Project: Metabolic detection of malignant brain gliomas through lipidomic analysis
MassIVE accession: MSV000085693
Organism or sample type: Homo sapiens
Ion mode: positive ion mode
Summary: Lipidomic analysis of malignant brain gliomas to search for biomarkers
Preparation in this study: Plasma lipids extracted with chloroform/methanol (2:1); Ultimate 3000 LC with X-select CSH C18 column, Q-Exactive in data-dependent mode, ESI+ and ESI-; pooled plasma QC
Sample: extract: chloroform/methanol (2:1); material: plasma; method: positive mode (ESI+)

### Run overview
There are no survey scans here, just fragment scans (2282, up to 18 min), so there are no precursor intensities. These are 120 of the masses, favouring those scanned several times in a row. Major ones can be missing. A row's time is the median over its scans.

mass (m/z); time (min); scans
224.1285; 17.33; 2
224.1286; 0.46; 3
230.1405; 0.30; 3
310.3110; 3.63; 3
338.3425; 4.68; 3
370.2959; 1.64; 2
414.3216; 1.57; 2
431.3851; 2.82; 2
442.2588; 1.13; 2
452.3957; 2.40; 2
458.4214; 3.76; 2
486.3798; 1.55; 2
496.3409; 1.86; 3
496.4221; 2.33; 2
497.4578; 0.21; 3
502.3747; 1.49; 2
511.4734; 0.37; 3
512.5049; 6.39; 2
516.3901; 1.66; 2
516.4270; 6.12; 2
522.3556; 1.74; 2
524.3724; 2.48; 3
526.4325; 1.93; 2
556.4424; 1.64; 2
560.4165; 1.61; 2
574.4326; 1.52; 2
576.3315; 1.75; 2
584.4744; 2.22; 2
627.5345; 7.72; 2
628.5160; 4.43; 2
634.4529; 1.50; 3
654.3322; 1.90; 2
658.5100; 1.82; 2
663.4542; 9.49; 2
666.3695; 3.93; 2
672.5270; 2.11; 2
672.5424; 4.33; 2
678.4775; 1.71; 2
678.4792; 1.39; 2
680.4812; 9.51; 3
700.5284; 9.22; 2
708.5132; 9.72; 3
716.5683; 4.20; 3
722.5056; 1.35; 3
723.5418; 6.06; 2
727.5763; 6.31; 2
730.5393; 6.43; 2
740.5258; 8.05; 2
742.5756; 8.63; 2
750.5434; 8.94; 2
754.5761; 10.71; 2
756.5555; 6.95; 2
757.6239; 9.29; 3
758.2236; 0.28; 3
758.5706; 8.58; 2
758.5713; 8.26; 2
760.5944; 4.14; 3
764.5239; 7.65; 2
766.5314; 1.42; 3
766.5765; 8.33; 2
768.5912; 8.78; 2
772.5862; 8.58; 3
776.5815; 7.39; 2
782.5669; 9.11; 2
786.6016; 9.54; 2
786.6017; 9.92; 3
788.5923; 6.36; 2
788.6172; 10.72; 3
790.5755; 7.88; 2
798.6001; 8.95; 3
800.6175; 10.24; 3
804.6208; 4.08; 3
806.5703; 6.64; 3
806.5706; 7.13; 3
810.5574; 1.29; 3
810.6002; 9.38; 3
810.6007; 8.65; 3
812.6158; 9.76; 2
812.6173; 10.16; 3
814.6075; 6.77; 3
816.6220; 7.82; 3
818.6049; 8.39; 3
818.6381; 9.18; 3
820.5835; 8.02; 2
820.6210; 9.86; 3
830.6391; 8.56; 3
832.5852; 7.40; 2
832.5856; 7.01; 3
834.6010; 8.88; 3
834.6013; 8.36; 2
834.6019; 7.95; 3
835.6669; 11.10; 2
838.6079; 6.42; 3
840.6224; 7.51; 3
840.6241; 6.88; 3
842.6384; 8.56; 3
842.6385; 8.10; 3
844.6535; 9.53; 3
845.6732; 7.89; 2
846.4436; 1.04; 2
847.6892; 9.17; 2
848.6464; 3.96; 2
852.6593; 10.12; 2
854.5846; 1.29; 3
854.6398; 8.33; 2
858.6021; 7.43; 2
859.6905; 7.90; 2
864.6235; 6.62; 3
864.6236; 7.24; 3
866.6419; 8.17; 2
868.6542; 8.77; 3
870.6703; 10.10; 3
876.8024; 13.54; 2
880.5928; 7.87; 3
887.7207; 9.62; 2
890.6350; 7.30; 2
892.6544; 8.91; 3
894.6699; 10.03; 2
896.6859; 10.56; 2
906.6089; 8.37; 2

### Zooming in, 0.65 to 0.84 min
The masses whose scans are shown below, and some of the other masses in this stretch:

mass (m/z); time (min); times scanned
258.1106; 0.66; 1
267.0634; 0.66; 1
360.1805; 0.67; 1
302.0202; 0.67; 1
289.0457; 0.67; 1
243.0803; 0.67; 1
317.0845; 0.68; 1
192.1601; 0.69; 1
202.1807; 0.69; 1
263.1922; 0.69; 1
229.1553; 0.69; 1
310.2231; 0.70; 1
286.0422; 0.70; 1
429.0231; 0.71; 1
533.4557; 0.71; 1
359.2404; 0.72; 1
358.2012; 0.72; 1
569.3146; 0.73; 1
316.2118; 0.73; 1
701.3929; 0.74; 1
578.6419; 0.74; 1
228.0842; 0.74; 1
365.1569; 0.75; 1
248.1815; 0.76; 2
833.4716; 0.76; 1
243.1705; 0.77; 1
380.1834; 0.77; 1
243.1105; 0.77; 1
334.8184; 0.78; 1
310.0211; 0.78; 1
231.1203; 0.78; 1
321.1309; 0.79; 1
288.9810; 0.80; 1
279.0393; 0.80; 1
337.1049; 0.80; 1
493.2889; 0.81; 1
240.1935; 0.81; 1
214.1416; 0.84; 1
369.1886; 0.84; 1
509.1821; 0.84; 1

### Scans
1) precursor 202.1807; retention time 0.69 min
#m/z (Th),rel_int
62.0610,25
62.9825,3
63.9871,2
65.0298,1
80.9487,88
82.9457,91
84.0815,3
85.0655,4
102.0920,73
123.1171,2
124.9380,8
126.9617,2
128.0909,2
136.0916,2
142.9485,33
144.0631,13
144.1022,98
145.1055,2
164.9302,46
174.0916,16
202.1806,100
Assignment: Fragment formulas: 144.1022 C7H14NO2+, 102.0920 C5H12NO+. [M+H]+ of C11H23NO2; best candidate, uncertain: 4-Hydroxy-1-(2-hydroxyethyl)-2,2,6,6-tetramethylpiperidine, CC1(C)CC(O)CC(C)(C)N1CCO.

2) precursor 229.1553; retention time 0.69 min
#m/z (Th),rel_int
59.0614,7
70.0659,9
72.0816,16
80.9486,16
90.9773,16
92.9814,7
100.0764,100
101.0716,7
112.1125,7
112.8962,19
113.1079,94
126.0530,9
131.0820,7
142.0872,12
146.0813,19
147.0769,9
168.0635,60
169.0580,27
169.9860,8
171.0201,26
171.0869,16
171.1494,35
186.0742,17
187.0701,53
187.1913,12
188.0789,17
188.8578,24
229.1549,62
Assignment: Tentative composition C11H21N2O3+. This scan alone may not settle the call.

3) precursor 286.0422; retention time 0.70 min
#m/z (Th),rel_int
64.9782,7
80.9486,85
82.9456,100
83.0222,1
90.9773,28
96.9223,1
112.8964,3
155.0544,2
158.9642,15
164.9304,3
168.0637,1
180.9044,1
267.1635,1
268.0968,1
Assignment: Likely inorganic or metal-containing ion. (p = 0.65)

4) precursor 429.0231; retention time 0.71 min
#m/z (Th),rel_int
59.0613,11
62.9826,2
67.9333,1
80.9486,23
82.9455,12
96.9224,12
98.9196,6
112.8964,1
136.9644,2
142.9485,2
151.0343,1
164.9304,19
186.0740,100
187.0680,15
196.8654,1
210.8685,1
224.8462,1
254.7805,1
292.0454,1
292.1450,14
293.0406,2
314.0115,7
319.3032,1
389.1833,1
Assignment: Likely inorganic or metal-containing ion. This scan alone may not settle the call. (p = 0.78)

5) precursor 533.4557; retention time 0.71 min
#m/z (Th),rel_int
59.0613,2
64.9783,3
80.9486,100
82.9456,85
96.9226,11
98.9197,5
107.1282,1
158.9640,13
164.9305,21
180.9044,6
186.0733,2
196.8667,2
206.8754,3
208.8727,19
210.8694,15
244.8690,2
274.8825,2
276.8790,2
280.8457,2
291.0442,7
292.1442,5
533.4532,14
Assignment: Tentative composition C32H62NaO4+. Another ion of the same compound would help confirm this. Some main peaks are unassigned, so the spectrum may be mixed.

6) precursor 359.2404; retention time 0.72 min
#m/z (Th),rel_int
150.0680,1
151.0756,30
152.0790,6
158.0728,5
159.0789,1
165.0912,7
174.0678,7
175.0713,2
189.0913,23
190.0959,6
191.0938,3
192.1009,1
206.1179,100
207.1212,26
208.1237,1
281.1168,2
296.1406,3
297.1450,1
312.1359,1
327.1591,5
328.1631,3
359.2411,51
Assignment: Tentative composition C17H36NaO6+. Another ion of the same compound would help confirm this.

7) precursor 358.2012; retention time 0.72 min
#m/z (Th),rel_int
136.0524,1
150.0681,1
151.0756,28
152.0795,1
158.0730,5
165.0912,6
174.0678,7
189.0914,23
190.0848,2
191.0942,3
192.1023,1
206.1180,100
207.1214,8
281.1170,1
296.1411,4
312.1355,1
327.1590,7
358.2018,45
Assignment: C21H27NO4, seen as [M+H]+. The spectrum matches Laudanosine, COc1ccc(CC2c3cc(OC)c(OC)cc3CCN2C)cc1OC (MSI level 2).

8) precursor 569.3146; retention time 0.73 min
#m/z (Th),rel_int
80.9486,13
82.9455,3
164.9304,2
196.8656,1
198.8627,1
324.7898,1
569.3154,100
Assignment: Ion formula C24H50NaO13+; adduct and structure open. Another ion of the same compound would help confirm this.

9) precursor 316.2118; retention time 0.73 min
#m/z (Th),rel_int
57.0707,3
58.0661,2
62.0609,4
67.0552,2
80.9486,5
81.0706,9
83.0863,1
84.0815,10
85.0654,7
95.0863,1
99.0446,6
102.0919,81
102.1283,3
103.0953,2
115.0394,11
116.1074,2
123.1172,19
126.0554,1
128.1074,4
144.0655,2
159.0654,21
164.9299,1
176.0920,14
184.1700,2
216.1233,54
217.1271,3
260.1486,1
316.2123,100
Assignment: [M+H]+ of C16H29NO5; best candidate, uncertain: COC(=O)CCC(=O)OCCN1C(C)(C)CC(O)CC1(C)C. (p = 0.61). Class: Fatty Acyls.
Ranked candidates for C16H29NO5 [M+H]+: 0.61 COC(=O)CCC(=O)OCCN1C(C)(C)CC(O)CC1(C)C; 0.07 C=C(CC(=O)OC)OOCCN1C(C)(C)CC(O)CC1(C)C; 0.05 COC(=O)CCC(=O)OCCN1C(C)(C)CCC(O)C1(C)C; 0.27 not listed

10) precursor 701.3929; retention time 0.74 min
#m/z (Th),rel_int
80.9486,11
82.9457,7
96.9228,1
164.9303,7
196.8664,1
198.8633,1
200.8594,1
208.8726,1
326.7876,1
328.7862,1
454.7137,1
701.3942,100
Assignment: Tentative composition C30H62NaO16+. Another ion of the same compound would help confirm this.

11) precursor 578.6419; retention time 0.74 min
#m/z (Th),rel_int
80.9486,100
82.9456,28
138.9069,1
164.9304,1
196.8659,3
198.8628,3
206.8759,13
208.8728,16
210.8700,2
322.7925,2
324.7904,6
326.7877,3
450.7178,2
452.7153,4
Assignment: Likely inorganic or metal-containing ion. (p = 0.80)

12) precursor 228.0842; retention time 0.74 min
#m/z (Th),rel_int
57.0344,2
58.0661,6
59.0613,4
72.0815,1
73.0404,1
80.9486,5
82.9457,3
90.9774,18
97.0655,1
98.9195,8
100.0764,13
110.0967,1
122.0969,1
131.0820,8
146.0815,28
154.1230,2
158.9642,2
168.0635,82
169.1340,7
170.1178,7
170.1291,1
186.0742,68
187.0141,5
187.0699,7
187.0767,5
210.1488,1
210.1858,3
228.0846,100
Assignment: Neutral losses: C2H2O to 186.0742, C2H4O2 to 168.0635. Fragments with one fitting formula: 146.0815 C6H12NO3+, 100.0764 C5H10NO+, 58.0661 C3H8N+. Formula: undetermined. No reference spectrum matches.

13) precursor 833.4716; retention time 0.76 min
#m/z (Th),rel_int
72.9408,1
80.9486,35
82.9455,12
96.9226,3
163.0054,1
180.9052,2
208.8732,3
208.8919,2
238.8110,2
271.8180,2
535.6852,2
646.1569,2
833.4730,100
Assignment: Tentative composition C36H74NaO19+. Another ion of the same compound would help confirm this.

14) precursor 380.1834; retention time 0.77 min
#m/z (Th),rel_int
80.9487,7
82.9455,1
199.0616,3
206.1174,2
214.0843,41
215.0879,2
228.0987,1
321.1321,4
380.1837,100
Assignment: Comes out with scan 7, and together they fit one molecule, C21H27NO4, as [M+H]+ there and [M+Na]+ here. [M+Na]+ of C21H27NO4; best candidate, uncertain: Laudanosine, COc1ccc(CC2c3cc(OC)c(OC)cc3CCN2C)cc1OC. (p = 0.67).
Ranked candidates for C21H27NO4 [M+Na]+: 0.67 Laudanosine, COc1ccc(CC2c3cc(OC)c(OC)cc3CCN2C)cc1OC; 0.05 COc1cc2c(cc1OC)C(Cc1cccc(OC)c1OC)N(C)CC2; 0.28 not listed

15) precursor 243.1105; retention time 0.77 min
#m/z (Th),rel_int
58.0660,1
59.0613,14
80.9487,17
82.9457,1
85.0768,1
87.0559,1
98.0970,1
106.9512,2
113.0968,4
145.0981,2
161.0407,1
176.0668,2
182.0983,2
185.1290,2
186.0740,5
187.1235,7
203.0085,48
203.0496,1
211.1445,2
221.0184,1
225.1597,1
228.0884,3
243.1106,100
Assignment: Fragments with one fitting formula: 113.0968 C7H13O+, 59.0613 C2H7N2+. Formula: undetermined. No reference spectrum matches.

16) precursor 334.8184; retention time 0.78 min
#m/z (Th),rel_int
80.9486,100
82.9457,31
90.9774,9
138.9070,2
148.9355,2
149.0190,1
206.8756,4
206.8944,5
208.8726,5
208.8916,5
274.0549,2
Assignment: Likely inorganic or metal-containing ion. (p = 0.80)

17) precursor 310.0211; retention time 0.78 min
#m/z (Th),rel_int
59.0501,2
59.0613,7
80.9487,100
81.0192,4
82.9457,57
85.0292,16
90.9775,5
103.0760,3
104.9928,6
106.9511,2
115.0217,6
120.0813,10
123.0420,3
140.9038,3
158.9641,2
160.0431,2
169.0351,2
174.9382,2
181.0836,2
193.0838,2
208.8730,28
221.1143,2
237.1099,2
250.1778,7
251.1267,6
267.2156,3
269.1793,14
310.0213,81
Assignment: Fragments with one fitting formula: 85.0292 C4H5O2+, 59.0613 C2H7N2+. Formula: undetermined. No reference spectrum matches.

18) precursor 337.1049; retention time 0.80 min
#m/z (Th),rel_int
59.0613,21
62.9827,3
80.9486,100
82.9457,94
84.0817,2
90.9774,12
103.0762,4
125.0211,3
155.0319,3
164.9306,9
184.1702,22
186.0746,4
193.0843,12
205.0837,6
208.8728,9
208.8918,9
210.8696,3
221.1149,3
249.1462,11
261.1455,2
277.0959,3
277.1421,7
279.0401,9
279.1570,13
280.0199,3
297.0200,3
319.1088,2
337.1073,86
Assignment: Tentative composition C18H18NaO5+. This spectrum alone may not be enough to confirm it.

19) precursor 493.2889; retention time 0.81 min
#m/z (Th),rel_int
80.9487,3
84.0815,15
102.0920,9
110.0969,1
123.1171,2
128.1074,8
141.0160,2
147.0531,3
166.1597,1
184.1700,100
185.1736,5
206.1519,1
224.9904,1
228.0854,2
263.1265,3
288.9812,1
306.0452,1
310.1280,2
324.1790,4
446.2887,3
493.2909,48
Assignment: Fragments with one fitting formula: 102.0920 C5H12NO+, 84.0815 C5H10N+. Formula: undetermined. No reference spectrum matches.

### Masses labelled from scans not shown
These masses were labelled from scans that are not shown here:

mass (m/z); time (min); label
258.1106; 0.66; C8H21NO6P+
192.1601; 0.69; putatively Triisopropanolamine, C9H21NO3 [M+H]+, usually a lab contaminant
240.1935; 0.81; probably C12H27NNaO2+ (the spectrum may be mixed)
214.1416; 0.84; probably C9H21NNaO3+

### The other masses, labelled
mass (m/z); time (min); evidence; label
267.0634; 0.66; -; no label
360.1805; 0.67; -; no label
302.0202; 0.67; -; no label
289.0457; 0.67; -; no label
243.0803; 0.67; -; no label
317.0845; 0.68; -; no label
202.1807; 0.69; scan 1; tentatively 4-Hydroxy-1-(2-hydroxyethyl)-2,2,6,6-tetramethylpiperidine, C11H23NO2 [M+H]+, usually a lab contaminant
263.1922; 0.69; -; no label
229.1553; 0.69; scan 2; tentatively C11H21N2O3+
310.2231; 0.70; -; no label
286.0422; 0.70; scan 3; probably an inorganic or metal-containing ion
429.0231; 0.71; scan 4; probably an inorganic or metal-containing ion
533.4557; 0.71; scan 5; tentatively C32H62NaO4+ (the spectrum may be mixed)
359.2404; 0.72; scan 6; tentatively C17H36NaO6+
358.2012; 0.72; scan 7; putatively Laudanosine, C21H27NO4 [M+H]+
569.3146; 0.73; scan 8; probably C24H50NaO13+
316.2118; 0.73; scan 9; tentatively COC(=O)CCC(=O)OCCN1C(C)(C)CC(O)CC1(C)C, C16H29NO5 [M+H]+, usually a lab contaminant
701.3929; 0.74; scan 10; tentatively C30H62NaO16+
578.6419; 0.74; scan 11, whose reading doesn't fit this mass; no label
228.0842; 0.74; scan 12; no label
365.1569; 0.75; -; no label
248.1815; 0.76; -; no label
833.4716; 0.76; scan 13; tentatively C36H74NaO19+
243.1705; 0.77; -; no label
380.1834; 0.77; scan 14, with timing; probably [M+Na]+ of the molecule that gives 358.2012 (putatively Laudanosine)
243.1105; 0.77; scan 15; no label
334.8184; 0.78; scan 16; probably an inorganic or metal-containing ion
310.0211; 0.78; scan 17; no label
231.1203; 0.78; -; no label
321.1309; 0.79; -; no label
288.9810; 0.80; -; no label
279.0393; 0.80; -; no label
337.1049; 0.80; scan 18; tentatively C18H18NaO5+
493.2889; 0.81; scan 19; no label
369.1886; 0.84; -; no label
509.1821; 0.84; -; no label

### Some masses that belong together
- At 0.72 min, 2 masses probably come from one molecule, putatively Laudanosine (C21H27NO4): 358.2012 [M+H]+ and 380.1834 [M+Na]+.